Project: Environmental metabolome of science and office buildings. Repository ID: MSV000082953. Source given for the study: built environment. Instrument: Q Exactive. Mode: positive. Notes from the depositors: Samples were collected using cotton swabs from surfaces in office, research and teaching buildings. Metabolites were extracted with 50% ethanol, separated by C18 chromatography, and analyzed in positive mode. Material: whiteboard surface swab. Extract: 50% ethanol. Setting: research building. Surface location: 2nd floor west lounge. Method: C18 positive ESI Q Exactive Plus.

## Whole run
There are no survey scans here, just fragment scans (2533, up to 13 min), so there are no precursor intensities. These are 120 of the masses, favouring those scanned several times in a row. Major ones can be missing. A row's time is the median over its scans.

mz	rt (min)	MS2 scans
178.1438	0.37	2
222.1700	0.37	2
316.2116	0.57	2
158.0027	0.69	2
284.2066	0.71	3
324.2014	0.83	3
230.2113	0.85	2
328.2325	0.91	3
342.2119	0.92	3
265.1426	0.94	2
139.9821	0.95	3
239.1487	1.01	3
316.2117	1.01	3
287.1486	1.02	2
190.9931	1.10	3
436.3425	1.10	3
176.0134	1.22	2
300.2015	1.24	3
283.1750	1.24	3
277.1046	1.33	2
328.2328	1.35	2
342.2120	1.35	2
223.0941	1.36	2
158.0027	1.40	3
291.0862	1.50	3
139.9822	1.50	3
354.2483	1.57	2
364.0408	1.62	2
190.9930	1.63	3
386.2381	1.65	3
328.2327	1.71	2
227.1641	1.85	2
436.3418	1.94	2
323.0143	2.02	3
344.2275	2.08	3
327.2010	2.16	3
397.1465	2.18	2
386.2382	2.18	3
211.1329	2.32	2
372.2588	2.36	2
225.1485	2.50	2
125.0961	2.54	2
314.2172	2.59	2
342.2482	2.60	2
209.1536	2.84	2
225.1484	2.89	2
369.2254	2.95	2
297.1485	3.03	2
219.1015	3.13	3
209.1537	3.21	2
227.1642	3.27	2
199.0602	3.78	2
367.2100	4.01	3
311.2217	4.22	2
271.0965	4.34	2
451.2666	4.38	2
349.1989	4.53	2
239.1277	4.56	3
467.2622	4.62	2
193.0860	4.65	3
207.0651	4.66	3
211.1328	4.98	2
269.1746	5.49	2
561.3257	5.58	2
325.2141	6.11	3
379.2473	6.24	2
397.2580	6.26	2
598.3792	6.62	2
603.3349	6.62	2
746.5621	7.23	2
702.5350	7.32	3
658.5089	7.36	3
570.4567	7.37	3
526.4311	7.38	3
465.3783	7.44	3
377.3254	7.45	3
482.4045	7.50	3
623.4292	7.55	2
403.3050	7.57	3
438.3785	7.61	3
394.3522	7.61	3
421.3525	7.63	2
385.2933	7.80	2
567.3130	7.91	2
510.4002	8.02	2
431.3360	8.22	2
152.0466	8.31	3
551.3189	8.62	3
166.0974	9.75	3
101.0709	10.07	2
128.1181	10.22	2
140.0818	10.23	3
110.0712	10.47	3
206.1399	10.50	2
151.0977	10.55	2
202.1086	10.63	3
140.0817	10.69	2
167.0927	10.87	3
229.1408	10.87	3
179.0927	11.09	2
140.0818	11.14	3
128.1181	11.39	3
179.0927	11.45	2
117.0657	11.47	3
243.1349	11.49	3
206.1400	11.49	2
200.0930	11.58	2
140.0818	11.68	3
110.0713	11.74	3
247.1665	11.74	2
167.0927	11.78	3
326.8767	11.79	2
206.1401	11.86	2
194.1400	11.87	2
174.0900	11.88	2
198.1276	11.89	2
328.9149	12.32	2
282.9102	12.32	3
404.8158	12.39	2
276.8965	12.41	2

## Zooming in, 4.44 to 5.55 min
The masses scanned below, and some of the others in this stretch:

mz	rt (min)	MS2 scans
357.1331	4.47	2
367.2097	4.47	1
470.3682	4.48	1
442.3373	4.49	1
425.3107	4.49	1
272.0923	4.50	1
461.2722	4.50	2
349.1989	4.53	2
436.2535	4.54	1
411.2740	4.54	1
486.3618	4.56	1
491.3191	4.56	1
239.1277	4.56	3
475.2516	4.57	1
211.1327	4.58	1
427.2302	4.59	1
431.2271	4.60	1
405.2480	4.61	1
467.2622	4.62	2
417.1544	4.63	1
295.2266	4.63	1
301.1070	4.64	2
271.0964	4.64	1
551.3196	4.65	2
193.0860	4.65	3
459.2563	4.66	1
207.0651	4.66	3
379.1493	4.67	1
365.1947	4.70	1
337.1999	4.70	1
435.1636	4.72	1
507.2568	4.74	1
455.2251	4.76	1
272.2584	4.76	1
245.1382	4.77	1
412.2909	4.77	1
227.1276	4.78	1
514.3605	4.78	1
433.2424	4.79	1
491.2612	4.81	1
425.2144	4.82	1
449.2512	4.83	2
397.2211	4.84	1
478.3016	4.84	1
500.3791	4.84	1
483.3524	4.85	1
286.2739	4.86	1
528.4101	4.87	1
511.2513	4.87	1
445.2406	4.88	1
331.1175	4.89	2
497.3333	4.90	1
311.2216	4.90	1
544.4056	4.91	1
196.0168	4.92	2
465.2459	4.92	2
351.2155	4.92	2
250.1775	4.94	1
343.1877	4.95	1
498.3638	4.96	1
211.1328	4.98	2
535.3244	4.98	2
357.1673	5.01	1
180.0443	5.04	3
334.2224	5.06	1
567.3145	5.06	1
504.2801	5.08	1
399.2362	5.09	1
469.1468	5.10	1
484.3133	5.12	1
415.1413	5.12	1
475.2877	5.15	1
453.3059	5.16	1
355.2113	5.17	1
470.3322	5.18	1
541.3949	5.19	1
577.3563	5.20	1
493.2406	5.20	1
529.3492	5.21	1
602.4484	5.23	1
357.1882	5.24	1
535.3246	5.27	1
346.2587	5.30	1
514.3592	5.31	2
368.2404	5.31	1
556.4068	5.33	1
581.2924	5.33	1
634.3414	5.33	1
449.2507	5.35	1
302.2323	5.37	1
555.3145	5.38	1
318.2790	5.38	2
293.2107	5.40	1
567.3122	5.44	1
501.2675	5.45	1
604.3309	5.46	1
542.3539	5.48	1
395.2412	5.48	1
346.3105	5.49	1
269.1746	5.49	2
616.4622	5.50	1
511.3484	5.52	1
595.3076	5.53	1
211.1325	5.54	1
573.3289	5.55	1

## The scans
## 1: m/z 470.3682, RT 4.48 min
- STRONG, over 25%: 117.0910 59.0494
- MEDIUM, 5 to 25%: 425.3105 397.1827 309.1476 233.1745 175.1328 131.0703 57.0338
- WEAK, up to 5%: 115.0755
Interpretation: Ion C23H52NO8+, likely [M+NH4]+ of C23H48O8; structure open. Estimated probability 0.93. Class: Organooxygen compounds.
Structure candidates for C23H48O8 [M+NH4]+, most likely first: CCOCC(C)OCC(C)OCC(C)OCC(C)OCC(C)OCC(C)OCC(C)O 18% | CCOC(C)COC(C)COC(C)COC(C)COC(C)COC(C)COC(C)CO 18% | other 64%
Assigned peaks: m/z 57.0338 C3H5O+ | m/z 59.0494 C3H7O+ | m/z 115.0755 C6H11O2+ | m/z 117.0910 C6H13O2+ | m/z 131.0703 C6H11O3+ | m/z 175.1328 C9H19O3+ | m/z 233.1745 C12H25O4+ | m/z 425.3105 C21H45O8+ loss of C2H7N

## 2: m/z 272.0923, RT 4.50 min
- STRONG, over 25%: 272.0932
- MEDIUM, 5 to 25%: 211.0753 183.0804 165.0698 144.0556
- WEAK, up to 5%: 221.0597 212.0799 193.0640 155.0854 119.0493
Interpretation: Fragments with one fitting formula: 155.0854 C12H11+, 144.0556 C8H6N3+. Formula candidates: C15H14NO4+, score 0.14. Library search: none.

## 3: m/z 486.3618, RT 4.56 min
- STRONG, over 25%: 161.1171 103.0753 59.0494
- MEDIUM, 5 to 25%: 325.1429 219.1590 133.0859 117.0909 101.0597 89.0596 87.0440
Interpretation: Ion C23H52NO9+, likely [M+NH4]+ of C23H48O9; structure open. Estimated probability 0.93. Class: Organooxygen compounds.
Structure candidates for C23H48O9 [M+NH4]+, most likely first: CC(O)COC(C)COC(C)COC(C)COC(C)COC(C)COC(C)COCCO (in silico) 9% | CC(CO)OCC(C)OCC(C)OCC(C)OCC(C)OCC(C)OCC(C)OCCO (in silico) 3% | other 88%
Assigned peaks: m/z 59.0494 C3H7O+ | m/z 87.0440 C4H7O2+ | m/z 89.0596 C4H9O2+ | m/z 101.0597 C5H9O2+ | m/z 103.0753 C5H11O2+ | m/z 117.0909 C6H13O2+ | m/z 133.0859 C6H13O3+ | m/z 161.1171 C8H17O3+ | m/z 219.1590 C11H23O4+

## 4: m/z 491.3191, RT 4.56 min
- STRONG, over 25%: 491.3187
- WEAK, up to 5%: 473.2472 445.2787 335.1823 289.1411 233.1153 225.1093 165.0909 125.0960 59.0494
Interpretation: Comes out with scan 3, and together they fit one molecule, C23H48O9, as [M+NH4]+ there and [M+Na]+ here. The ion is then C23H48NaO9+.
Assigned peaks: m/z 59.0494 C3H7O+ | m/z 125.0960 C8H13O+ | m/z 165.0909 C10H13O2+ | m/z 491.3187 C23H48NaO9+ precursor

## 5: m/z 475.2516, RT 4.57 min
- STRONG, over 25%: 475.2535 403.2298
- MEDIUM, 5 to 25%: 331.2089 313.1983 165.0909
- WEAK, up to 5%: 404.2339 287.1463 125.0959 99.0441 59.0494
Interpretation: Losses from the precursor: C6H10O5 to 313.1983. Fragments with one fitting formula: 125.0959 C8H13O+, 99.0441 C5H7O2+, 59.0494 C3H7O+. Formula candidates: C27H39O5S+, score 0.13. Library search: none.

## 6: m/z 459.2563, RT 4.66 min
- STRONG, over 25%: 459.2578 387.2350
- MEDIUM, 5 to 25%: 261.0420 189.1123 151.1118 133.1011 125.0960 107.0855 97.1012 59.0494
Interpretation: Ion formula probably C21H40NaO9+. Possibly formed in the source. Estimated probability 0.66.
Assigned peaks: m/z 59.0494 C3H7O+ | m/z 97.1012 C7H13+ | m/z 107.0855 C8H11+ | m/z 125.0960 C8H13O+ | m/z 133.1011 C10H13+ | m/z 151.1118 C10H15O+ | m/z 189.1123 C9H17O4+ | m/z 387.2350 C18H36NaO7+ loss of C3H4O2 | m/z 459.2578 C21H40NaO9+ precursor

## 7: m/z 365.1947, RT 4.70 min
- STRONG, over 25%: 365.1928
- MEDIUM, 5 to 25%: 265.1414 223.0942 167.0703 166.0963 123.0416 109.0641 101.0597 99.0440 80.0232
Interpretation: Fragments with one fitting formula: 167.0703 C9H11O3+, 101.0597 C5H9O2+, 99.0440 C5H7O2+. Formula: undetermined. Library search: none.

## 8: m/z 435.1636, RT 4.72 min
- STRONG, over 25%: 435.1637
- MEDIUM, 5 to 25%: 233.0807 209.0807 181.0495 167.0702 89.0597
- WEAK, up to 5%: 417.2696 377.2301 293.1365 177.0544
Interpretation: Ion C22H27O9+, likely [M+H]+ of C22H26O9; structure open. This scan alone may not settle the call. Estimated probability 0.86.
Structure candidates for C22H26O9 [M+H]+, most likely first: Ciwujiatone, COc1cc(C(=O)C2COC(c3cc(OC)c(O)c(OC)c3)C2CO)cc(OC)c1O 28% | other 72%
Assigned peaks: m/z 89.0597 C4H9O2+ | m/z 167.0702 C9H11O3+ | m/z 177.0544 C10H9O3+ | m/z 181.0495 C9H9O4+ | m/z 209.0807 C11H13O4+ | m/z 233.0807 C13H13O4+ | m/z 435.1637 C22H27O9+ precursor

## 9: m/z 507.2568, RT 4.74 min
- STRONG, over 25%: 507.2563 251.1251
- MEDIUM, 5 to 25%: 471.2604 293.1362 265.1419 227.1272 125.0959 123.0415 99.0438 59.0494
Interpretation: Ion C25H40NaO9+, likely [M+Na]+ of C25H40O9; structure open. Estimated probability 0.76.
Assigned peaks: m/z 59.0494 C3H7O+ | m/z 99.0438 C5H7O2+ | m/z 123.0415 C5H8NaO2+ | m/z 125.0959 C8H13O+ | m/z 227.1272 C12H19O4+ | m/z 251.1251 C12H20NaO4+ | m/z 265.1419 C13H22NaO4+ | m/z 293.1362 C14H22NaO5+ | m/z 507.2563 C25H40NaO9+ precursor

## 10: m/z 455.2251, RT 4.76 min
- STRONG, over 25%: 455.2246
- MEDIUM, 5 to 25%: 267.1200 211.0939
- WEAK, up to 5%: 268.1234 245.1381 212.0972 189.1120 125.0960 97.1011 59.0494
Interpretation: Ion formula probably C21H36NaO9+.
Assigned peaks: m/z 59.0494 C3H7O+ | m/z 97.1011 C7H13+ | m/z 125.0960 C8H13O+ | m/z 189.1120 C9H17O4+ | m/z 211.0939 C9H16NaO4+ | m/z 245.1381 C12H21O5+ | m/z 267.1200 C12H20NaO5+ | m/z 455.2246 C21H36NaO9+ precursor

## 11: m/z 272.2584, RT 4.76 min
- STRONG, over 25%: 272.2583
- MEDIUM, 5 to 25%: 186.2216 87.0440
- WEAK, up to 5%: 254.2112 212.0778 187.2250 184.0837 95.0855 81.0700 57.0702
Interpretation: [M]+ of C16H34NO2; probably 3-carboxypropyl-decyl-dimethylazanium, CCCCCCCCCC[N+](C)(C)CCCC(=O)O or a near isomer. Estimated probability 0.74. Class: Fatty Acyls.
Assigned peaks: m/z 57.0702 C4H9+ | m/z 81.0700 C6H9+ | m/z 87.0440 C4H7O2+ | m/z 95.0855 C7H11+ | m/z 186.2216 C12H28N+ loss of C4H6O2 | m/z 272.2583 C16H34NO2+ precursor

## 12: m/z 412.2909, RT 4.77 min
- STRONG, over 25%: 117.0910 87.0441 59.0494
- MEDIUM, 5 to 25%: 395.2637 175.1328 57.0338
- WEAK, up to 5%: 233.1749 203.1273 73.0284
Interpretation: Ion formula probably C19H42NO8+. Estimated probability 0.66.
Structure candidates for C19H38O8 [M+NH4]+, most likely first: CC(COC(C)COC(C)COC(C)COC(C)COC(C)CO)OC=O (in silico) 10% | CC(O)COC(C)COC(C)COC(C)COC(C)COC(C)COC=O (in silico) 6% | other 84%
Assigned peaks: m/z 57.0338 C3H5O+ | m/z 59.0494 C3H7O+ | m/z 73.0284 C3H5O2+ | m/z 87.0441 C4H7O2+ | m/z 117.0910 C6H13O2+ | m/z 175.1328 C9H19O3+ | m/z 233.1749 C12H25O4+ | m/z 395.2637 C19H39O8+ loss of NH3

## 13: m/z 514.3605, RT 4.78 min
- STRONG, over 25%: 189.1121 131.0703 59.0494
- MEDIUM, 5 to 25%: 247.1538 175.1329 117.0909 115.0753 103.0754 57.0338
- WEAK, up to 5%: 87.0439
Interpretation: Ion C24H52NO10+, likely [M+NH4]+ of C24H48O10; structure open. Estimated probability 0.93.
Structure candidates for C24H48O10 [M+NH4]+, most likely first: CC(O)COC(C)COC(C)COC(C)COC(C)COC(C)COC(C)COC(C)C(=O)O (in silico) 16% | CC(O)COC(C)COC(C)COC(C)C(=O)OC(C)COC(C)COC(C)COC(C)CO 8% | CC(O)COC(C)COC(C)COC(C)COC(C)COC(C)COC(C)COCCC(=O)O 4% | other 72%
Assigned peaks: m/z 57.0338 C3H5O+ | m/z 59.0494 C3H7O+ | m/z 87.0439 C4H7O2+ | m/z 103.0754 C5H11O2+ | m/z 115.0753 C6H11O2+ | m/z 117.0909 C6H13O2+ | m/z 131.0703 C6H11O3+ | m/z 175.1329 C9H19O3+ | m/z 189.1121 C9H17O4+ | m/z 247.1538 C12H23O5+

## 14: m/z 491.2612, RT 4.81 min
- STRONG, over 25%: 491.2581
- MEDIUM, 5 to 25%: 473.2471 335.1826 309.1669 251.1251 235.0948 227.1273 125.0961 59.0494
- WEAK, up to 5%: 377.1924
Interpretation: Formula candidates: C25H40NaO8+, score 0.66. If right, neutral C25H40O8, [M+Na]+. Assuming C25H40NaO8+: fragment formulas: 377.1924 C19H30NaO6+, 335.1826 C17H28NaO5+, 309.1669 C15H26NaO5+, 251.1251 C12H20NaO4+, 235.0948 C11H16NaO4+, 227.1273 C12H19O4+, 125.0961 C8H13O+, 59.0494 C3H7O+. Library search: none.

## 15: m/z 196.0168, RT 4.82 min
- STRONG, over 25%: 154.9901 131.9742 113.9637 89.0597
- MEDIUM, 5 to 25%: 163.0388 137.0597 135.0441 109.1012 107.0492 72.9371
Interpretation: Likely iron adduct ion: FeC6H10N3O+. Estimated probability 0.60.

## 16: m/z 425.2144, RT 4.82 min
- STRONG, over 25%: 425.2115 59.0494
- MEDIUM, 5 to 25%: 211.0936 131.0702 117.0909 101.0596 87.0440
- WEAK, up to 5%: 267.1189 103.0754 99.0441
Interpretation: Fragments with one fitting formula: 131.0702 C6H11O3+, 117.0909 C6H13O2+, 103.0754 C5H11O2+, 101.0596 C5H9O2+, 99.0441 C5H7O2+, 87.0440 C4H7O2+, 59.0494 C3H7O+. Formula candidates: C20H34NaO8+, score 0.29. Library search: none.

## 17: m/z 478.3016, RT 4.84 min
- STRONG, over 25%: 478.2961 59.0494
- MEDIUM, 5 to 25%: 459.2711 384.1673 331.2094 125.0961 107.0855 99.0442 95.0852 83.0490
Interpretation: Ion C23H44NO9+, likely [M+NH4]+ of C23H40O9; structure open. Estimated probability 0.83.
Assigned peaks: m/z 59.0494 C3H7O+ | m/z 83.0490 C5H7O+ | m/z 95.0852 C7H11+ | m/z 99.0442 C5H7O2+ | m/z 107.0855 C8H11+ | m/z 125.0961 C8H13O+ | m/z 478.2961 C23H44NO9+ precursor

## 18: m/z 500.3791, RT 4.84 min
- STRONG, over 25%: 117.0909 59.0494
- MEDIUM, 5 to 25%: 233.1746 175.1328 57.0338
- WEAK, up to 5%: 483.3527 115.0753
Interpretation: Likely PPG (8), CC(O)COC(C)COC(C)COC(C)COC(C)COC(C)COC(C)COC(C)CO (C24H50O9, [M+NH4]+). Estimated probability 0.72. Class: Organooxygen compounds.
Structure candidates for C24H50O9 [M+NH4]+, most likely first: PPG (8), CC(O)COC(C)COC(C)COC(C)COC(C)COC(C)COC(C)COC(C)CO 72% | CC(O)COC(C)COC(C)COC(C)COCC(C)OCC(C)OCC(C)OCC(C)O 6% | other 22%
Assigned peaks: m/z 57.0338 C3H5O+ | m/z 59.0494 C3H7O+ | m/z 117.0909 C6H13O2+ | m/z 175.1328 C9H19O3+ | m/z 233.1746 C12H25O4+ | m/z 483.3527 C24H51O9+ loss of NH3

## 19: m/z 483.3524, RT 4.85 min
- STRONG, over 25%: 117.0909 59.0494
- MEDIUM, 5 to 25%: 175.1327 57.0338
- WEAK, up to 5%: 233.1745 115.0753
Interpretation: Comes out with scan 18, and the two masses fit one molecule, C24H50O9, as [M+NH4]+ there and [M+H]+ here. Putatively PPG (8) (C24H50O9, [M+H]+): CC(O)COC(C)COC(C)COC(C)COC(C)COC(C)COC(C)COC(C)CO. Compound class: Organooxygen compounds.
Assigned peaks: m/z 57.0338 C3H5O+ | m/z 59.0494 C3H7O+ | m/z 115.0753 C6H11O2+ | m/z 117.0909 C6H13O2+ | m/z 175.1327 C9H19O3+ | m/z 233.1745 C12H25O4+

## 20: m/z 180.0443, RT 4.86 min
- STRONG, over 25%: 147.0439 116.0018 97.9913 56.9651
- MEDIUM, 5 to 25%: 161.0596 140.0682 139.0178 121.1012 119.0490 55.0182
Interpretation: Fragments with one fitting formula: 55.0182 C3H3O+. Formula: undetermined. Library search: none.

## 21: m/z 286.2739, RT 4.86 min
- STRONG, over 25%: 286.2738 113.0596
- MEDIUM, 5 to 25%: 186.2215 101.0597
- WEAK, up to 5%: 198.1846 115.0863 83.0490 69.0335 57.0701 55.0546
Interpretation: Ion C17H36NO2+, likely [M]+ of C17H36NO2; structure open. Estimated probability 0.71.
Structure candidates for C17H36NO2 [M]+, most likely first: CCCCCCCCCC[N+](C)(C)CCCCC(=O)O (in silico) 11% | other 89%
Assigned peaks: m/z 55.0546 C4H7+ | m/z 69.0335 C4H5O+ | m/z 83.0490 C5H7O+ | m/z 101.0597 C5H9O2+ | m/z 113.0596 C6H9O2+ | m/z 186.2215 C12H28N+ | m/z 286.2738 C17H36NO2+ precursor

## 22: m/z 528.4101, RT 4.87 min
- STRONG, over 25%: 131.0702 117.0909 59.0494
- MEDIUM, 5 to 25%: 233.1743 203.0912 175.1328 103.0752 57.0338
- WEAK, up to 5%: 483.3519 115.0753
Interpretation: Ion C26H58NO9+, likely [M+NH4]+ of C26H54O9; structure open. Estimated probability 0.90. Class: Organooxygen compounds.
Structure candidates for C26H54O9 [M+NH4]+, most likely first: CCOC(C)COC(C)COC(C)COC(C)COC(C)COC(C)COC(C)COC(C)CO 35% | CCOCC(C)OCC(C)OCC(C)OCC(C)OCC(C)OCC(C)OCC(C)OCC(C)O 19% | other 46%
Assigned peaks: m/z 57.0338 C3H5O+ | m/z 59.0494 C3H7O+ | m/z 103.0752 C5H11O2+ | m/z 115.0753 C6H11O2+ | m/z 117.0909 C6H13O2+ | m/z 131.0702 C6H11O3+ | m/z 175.1328 C9H19O3+ | m/z 203.0912 C9H15O5+ | m/z 233.1743 C12H25O4+ | m/z 483.3519 C24H51O9+ loss of C2H7N

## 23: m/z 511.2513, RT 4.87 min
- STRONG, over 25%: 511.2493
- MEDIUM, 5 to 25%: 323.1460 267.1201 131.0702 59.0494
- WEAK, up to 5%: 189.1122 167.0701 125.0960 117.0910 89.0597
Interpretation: Ion formula probably C24H40NaO10+. Estimated probability 0.63.
Assigned peaks: m/z 59.0494 C3H7O+ | m/z 89.0597 C4H9O2+ | m/z 117.0910 C6H13O2+ | m/z 125.0960 C8H13O+ | m/z 131.0702 C6H11O3+ | m/z 167.0701 C9H11O3+ | m/z 189.1122 C9H17O4+ | m/z 267.1201 C12H20NaO5+ | m/z 323.1460 C15H24NaO6+ | m/z 511.2493 C24H40NaO10+ precursor

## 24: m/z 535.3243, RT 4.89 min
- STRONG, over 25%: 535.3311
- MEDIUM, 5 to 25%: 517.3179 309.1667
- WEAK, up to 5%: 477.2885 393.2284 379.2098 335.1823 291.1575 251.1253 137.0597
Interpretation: Formula: undetermined. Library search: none.

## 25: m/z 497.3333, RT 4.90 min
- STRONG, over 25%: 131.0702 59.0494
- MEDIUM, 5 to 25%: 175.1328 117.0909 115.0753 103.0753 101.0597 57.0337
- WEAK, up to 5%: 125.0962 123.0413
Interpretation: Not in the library, but it fragments like PPG (8) (CC(O)COC(C)COC(C)COC(C)COC(C)COC(C)COC(C)COC(C)CO) offset by +13.9793 = +O -H2. 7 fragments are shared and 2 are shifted. That gives C24H48O10 ([M+H]+). The link is tentative.
Assigned peaks: m/z 57.0337 C3H5O+ | m/z 59.0494 C3H7O+ | m/z 115.0753 C6H11O2+ | m/z 117.0909 C6H13O2+ | m/z 131.0702 C6H11O3+ | m/z 175.1328 C9H19O3+

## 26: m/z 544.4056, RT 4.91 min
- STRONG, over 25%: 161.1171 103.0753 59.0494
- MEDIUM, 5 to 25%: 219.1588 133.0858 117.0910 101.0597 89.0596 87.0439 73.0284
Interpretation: Ion C26H58NO10+, likely [M+NH4]+ of C26H54O10; structure open. Estimated probability 0.78.
Structure candidates for C26H54O10 [M+NH4]+, most likely first: CC(O)COC(C)COC(C)COC(C)COC(C)COC(C)COC(C)COC(C)COCCO (in silico) 13% | CC(CO)OCC(C)OCC(C)OCC(C)OCC(C)OCC(C)OCC(C)OCC(C)OCCO (in silico) 7% | other 80%
Assigned peaks: m/z 59.0494 C3H7O+ | m/z 73.0284 C3H5O2+ | m/z 87.0439 C4H7O2+ | m/z 89.0596 C4H9O2+ | m/z 101.0597 C5H9O2+ | m/z 103.0753 C5H11O2+ | m/z 117.0910 C6H13O2+ | m/z 133.0858 C6H13O3+ | m/z 161.1171 C8H17O3+ | m/z 219.1588 C11H23O4+

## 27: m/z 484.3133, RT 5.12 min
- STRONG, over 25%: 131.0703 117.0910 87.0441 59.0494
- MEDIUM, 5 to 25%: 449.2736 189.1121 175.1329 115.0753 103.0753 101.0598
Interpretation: Fragments with one fitting formula: 131.0703 C6H11O3+, 117.0910 C6H13O2+, 115.0753 C6H11O2+, 103.0753 C5H11O2+, 101.0598 C5H9O2+, 87.0441 C4H7O2+, 59.0494 C3H7O+. Formula: undetermined. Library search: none.

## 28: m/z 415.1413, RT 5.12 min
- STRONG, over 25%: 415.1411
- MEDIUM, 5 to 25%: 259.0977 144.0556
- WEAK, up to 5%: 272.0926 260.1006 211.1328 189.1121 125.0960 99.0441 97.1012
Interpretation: Fragments with one fitting formula: 144.0556 C8H6N3+, 125.0960 C8H13O+, 99.0441 C5H7O2+, 97.1012 C7H13+. Formula: undetermined. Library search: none.

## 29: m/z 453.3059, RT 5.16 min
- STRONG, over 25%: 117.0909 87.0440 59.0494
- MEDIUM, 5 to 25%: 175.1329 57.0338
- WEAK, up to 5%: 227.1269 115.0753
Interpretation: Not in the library, but it fragments like PPG (8) (CC(O)COC(C)COC(C)COC(C)COC(C)COC(C)COC(C)COC(C)CO) offset by -30.0470 = -C2H6. (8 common, 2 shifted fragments) So [M+H]+ of C22H44O9. The formula is firmer than the structure.
Assigned peaks: m/z 57.0338 C3H5O+ | m/z 59.0494 C3H7O+ | m/z 87.0440 C4H7O2+ | m/z 115.0753 C6H11O2+ | m/z 117.0909 C6H13O2+ | m/z 175.1329 C9H19O3+

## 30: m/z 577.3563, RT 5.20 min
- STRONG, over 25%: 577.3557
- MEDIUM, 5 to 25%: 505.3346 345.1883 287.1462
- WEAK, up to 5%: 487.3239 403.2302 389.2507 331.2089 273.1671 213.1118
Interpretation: Ion C27H54NaO11+, likely [M+Na]+ of C27H54O11; structure open. Estimated probability 0.92.
Structure candidates for C27H54O11 [M+Na]+, most likely first: CC(O)COC(C)COC(C)COC(C)COC(C)COC(C)COC(C)COC(C)COCCC(=O)O 25% | CC(CO)OCC(C)OCC(C)OCC(C)OCC(C)OCC(C)OCC(C)OCC(C)OCCC(=O)O (in silico) 5% | other 70%
Assigned peaks: m/z 213.1118 C11H17O4+ | m/z 273.1671 C12H26NaO5+ | m/z 287.1462 C12H24NaO6+ | m/z 331.2089 C15H32NaO6+ | m/z 345.1883 C15H30NaO7+ | m/z 389.2507 C18H38NaO7+ | m/z 403.2302 C18H36NaO8+ | m/z 487.3239 C24H48NaO8+ loss of C3H6O3 | m/z 505.3346 C24H50NaO9+ loss of C3H4O2 | m/z 577.3557 C27H54NaO11+ precursor

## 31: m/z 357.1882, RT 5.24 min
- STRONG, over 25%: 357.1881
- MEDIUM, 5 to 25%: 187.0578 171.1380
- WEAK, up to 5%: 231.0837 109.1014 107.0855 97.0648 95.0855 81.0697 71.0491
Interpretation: Ion C16H30NaO7+, likely [M+Na]+ of C16H30O7; structure open. Another ion of the same compound would help confirm this. Estimated probability 0.81.
Assigned peaks: m/z 71.0491 C4H7O+ | m/z 81.0697 C6H9+ | m/z 95.0855 C7H11+ | m/z 97.0648 C6H9O+ | m/z 107.0855 C8H11+ | m/z 109.1014 C8H13+ | m/z 171.1380 C10H19O2+ | m/z 187.0578 C6H12NaO5+ | m/z 231.0837 C8H16NaO6+ | m/z 357.1881 C16H30NaO7+ precursor

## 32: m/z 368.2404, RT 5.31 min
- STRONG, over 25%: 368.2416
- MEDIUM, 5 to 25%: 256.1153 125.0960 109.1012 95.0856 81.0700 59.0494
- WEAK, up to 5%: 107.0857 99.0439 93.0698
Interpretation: Ion C18H35NNaO5+, likely [M+Na]+ of C18H35NO5; structure open. Another ion of the same compound would help confirm this. Estimated probability 0.92.
Assigned peaks: m/z 59.0494 C3H7O+ | m/z 81.0700 C6H9+ | m/z 93.0698 C7H9+ | m/z 95.0856 C7H11+ | m/z 99.0439 C5H7O2+ | m/z 107.0857 C8H11+ | m/z 109.1012 C8H13+ | m/z 125.0960 C8H13O+ | m/z 256.1153 C10H19NNaO5+ | m/z 368.2416 C18H35NNaO5+ precursor

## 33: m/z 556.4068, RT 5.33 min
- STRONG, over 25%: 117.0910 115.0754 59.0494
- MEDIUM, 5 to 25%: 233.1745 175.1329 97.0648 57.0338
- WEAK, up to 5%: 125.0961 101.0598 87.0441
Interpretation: Ion C27H58NO10+, likely [M+NH4]+ of C27H54O10; structure open. Estimated probability 0.93. Class: Organooxygen compounds.
Structure candidates for C27H54O10 [M+NH4]+, most likely first: CC(O)COC(C)COC(C)COC(C)COC(C)COC(C)COC(C)COC(C)COCC1CO1 (in silico) 11% | CC(CO)OCC(C)OCC(C)OCC(C)OCC(C)OCC(C)OCC(C)OCC(C)OCC1CO1 (in silico) 3% | other 86%
Assigned peaks: m/z 57.0338 C3H5O+ | m/z 59.0494 C3H7O+ | m/z 97.0648 C6H9O+ | m/z 101.0598 C5H9O2+ | m/z 115.0754 C6H11O2+ | m/z 117.0910 C6H13O2+ | m/z 175.1329 C9H19O3+ | m/z 233.1745 C12H25O4+

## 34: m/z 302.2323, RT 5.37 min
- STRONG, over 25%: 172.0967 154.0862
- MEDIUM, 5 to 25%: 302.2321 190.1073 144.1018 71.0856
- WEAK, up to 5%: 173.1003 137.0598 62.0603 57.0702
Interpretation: Composition C16H32NO4+; not identified further. Estimated probability 0.95.
Assigned peaks: m/z 57.0702 C4H9+ | m/z 71.0856 C5H11+ | m/z 144.1018 C7H14NO2+ | m/z 154.0862 C8H12NO2+ | m/z 172.0967 C8H14NO3+ | m/z 190.1073 C8H16NO4+ | m/z 302.2321 C16H32NO4+ precursor

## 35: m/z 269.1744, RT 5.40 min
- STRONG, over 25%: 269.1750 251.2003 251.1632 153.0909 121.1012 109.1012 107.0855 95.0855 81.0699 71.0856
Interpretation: Composition C15H25O4+; not identified further. Estimated probability 1.00.
Assigned peaks: m/z 71.0856 C5H11+ | m/z 81.0699 C6H9+ | m/z 95.0855 C7H11+ | m/z 107.0855 C8H11+ | m/z 109.1012 C8H13+ | m/z 121.1012 C9H13+ | m/z 153.0909 C9H13O2+ | m/z 251.1632 C15H23O3+ loss of H2O | m/z 269.1750 C15H25O4+ precursor

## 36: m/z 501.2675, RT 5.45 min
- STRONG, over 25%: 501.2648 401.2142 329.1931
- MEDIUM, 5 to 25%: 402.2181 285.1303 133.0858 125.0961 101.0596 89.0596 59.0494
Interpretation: Fragments with one fitting formula: 133.0858 C6H13O3+, 125.0961 C8H13O+, 101.0596 C5H9O2+, 89.0596 C4H9O2+, 59.0494 C3H7O+. Formula candidates: C23H42NaO10+, score 0.10. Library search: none.

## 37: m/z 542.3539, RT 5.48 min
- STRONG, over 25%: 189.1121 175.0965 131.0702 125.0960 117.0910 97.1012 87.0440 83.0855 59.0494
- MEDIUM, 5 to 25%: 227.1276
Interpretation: Fragments with one fitting formula: 131.0702 C6H11O3+, 125.0960 C8H13O+, 117.0910 C6H13O2+, 97.1012 C7H13+, 87.0440 C4H7O2+, 83.0855 C6H11+, 59.0494 C3H7O+. Formula candidates: C25H52NO11+, score 0.49. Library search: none.

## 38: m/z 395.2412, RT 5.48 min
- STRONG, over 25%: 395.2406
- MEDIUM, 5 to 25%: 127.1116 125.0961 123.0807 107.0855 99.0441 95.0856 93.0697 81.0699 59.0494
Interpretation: Ion formula probably C22H35O6+. Estimated probability 0.67.
Structure candidates for C22H34O6 [M+H]+, most likely first: CC1(C)OC2(CCC(C)(C3CCC(C4(C)CCC(=O)O4)O3)O2)C2(C)CCC1O2 11% | other 89%
Assigned peaks: m/z 59.0494 C3H7O+ | m/z 81.0699 C6H9+ | m/z 93.0697 C7H9+ | m/z 95.0856 C7H11+ | m/z 99.0441 C5H7O2+ | m/z 107.0855 C8H11+ | m/z 123.0807 C8H11O+ | m/z 125.0961 C8H13O+ | m/z 127.1116 C8H15O+ | m/z 395.2406 C22H35O6+ precursor

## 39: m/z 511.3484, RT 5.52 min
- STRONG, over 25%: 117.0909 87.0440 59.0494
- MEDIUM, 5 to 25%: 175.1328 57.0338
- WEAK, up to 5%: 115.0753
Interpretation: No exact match. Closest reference: PPG (9), CC(O)COC(C)COC(C)COC(C)COC(C)COC(C)COC(C)COC(C)COC(C)CO ([M+H]+ 541.3946), shifted by -30.0470 (-C2H6). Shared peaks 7, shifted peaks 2. That gives C25H50O10 ([M+H]+). The formula is firmer than the structure.
Assigned peaks: m/z 57.0338 C3H5O+ | m/z 59.0494 C3H7O+ | m/z 87.0440 C4H7O2+ | m/z 115.0753 C6H11O2+ | m/z 117.0909 C6H13O2+ | m/z 175.1328 C9H19O3+

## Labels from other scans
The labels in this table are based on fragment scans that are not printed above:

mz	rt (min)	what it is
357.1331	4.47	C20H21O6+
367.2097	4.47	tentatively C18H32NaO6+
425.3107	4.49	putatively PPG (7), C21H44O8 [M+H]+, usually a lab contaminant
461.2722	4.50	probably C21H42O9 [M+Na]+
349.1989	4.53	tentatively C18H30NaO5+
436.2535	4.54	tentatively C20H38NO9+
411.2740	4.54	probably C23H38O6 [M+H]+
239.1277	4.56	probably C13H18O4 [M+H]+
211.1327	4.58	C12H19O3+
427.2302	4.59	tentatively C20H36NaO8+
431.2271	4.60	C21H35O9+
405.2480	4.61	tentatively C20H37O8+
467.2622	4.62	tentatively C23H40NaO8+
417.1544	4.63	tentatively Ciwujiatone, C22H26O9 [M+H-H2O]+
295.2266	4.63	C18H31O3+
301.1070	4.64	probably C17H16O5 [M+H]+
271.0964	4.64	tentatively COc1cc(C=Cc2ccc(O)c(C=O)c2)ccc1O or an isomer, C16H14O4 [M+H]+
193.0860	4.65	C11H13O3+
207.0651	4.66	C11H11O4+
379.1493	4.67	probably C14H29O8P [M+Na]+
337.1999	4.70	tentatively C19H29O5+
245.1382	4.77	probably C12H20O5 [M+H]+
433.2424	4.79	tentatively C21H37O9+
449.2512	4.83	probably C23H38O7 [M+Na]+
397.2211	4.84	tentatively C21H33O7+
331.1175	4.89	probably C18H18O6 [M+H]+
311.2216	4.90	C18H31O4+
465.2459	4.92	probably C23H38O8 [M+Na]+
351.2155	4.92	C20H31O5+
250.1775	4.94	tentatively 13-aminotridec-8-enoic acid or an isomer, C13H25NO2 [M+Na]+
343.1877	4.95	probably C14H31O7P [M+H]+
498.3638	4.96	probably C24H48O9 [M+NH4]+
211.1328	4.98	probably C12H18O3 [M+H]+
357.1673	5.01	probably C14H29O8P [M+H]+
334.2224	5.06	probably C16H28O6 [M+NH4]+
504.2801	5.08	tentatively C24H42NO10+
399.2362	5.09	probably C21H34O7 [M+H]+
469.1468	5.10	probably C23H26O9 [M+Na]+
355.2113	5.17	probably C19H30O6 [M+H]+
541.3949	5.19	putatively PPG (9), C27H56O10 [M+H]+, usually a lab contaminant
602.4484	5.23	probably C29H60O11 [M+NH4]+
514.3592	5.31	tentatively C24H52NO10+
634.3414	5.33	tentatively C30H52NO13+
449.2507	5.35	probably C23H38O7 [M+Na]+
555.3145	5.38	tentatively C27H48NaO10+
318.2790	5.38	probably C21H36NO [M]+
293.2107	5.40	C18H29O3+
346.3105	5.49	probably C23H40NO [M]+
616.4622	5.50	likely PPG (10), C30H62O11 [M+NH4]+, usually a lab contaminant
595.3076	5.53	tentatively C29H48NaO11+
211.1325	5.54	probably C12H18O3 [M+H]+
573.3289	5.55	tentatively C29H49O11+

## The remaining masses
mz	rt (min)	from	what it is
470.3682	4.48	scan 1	probably C23H48O8 [M+NH4]+
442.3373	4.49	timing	probably [M+NH4]+ of the molecule that gives 425.3107 (putatively PPG (7)), usually a lab contaminant
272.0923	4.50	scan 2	unassigned
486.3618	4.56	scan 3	probably C23H48O9 [M+NH4]+
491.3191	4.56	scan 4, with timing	probably [M+Na]+ of the molecule that gives 486.3618 (C23H48O9)
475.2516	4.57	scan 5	unassigned
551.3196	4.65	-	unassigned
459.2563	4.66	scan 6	tentatively C21H40NaO9+
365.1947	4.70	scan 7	unassigned
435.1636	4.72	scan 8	probably C22H26O9 [M+H]+
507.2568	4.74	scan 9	probably C25H40O9 [M+Na]+
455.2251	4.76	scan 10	tentatively C21H36NaO9+
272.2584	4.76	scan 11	likely 3-carboxypropyl-decyl-dimethylazanium or an isomer, C16H34NO2 [M]+, usually a lab contaminant
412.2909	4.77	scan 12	tentatively C19H42NO8+
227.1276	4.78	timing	probably [M+H-H2O]+ of the molecule that gives 245.1382 (C12H20O5)
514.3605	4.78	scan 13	probably C24H48O10 [M+NH4]+
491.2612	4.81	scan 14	unassigned
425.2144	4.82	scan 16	unassigned
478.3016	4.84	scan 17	probably C23H40O9 [M+NH4]+
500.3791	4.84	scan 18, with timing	probably [M+NH4]+ of the molecule that gives 483.3524 (putatively PPG (8)), usually a lab contaminant
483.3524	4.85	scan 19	putatively PPG (8), C24H50O9 [M+H]+, usually a lab contaminant
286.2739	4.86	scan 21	probably C17H36NO2 [M]+
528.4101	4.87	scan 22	probably C26H54O9 [M+NH4]+
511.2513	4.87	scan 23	tentatively C24H40NaO10+
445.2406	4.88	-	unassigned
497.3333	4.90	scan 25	probably C24H48O10 [M+H]+
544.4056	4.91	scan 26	probably C26H54O10 [M+NH4]+
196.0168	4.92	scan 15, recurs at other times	probably an iron adduct ion (perhaps background, or a peak's tail)
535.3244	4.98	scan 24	unassigned
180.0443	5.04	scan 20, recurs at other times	unassigned (perhaps background, or a peak's tail)
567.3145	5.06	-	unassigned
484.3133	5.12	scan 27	unassigned
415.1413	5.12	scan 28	unassigned
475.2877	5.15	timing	probably [M+Na]+ of the molecule that gives 453.3059 (C22H44O9)
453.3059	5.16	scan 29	probably C22H44O9 [M+H]+
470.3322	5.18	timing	probably [M+NH4]+ of the molecule that gives 453.3059 (C22H44O9)
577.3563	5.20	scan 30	probably C27H54O11 [M+Na]+
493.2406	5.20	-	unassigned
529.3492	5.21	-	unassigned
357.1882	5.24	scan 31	probably C16H30O7 [M+Na]+
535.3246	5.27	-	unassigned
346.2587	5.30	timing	probably [M+H]+ of the molecule that gives 368.2404 (C18H35NO5)
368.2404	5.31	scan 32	probably C18H35NO5 [M+Na]+
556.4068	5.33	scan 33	probably C27H54O10 [M+NH4]+
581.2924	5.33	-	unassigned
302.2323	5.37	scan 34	C16H32NO4+
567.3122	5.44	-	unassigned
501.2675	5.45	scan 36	unassigned
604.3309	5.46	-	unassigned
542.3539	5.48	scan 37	unassigned
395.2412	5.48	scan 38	tentatively C22H35O6+
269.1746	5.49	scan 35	C15H25O4+
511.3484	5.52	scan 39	probably C25H50O10 [M+H]+

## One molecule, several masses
- At 4.49 min, 2 masses probably come from one molecule, putatively PPG (7) (C21H44O8), usually a lab contaminant: 425.3107 [M+H]+ and 442.3373 [M+NH4]+.
- At 4.56 min, 2 masses probably come from one molecule, C23H48O9: 486.3618 [M+NH4]+ and 491.3191 [M+Na]+.
- At 4.77 min, 2 masses probably come from one molecule, C12H20O5: 245.1382 [M+H]+ and 227.1276 [M+H-H2O]+.
- At 4.85 min, 2 masses probably come from one molecule, putatively PPG (8) (C24H50O9), usually a lab contaminant: 483.3524 [M+H]+ and 500.3791 [M+NH4]+.
- At 5.16 min, 3 masses probably come from one molecule, C22H44O9: 453.3059 [M+H]+, 475.2877 [M+Na]+ and 470.3322 [M+NH4]+.
- At 5.31 min, 2 masses probably come from one molecule, C18H35NO5: 368.2404 [M+Na]+ and 346.2587 [M+H]+.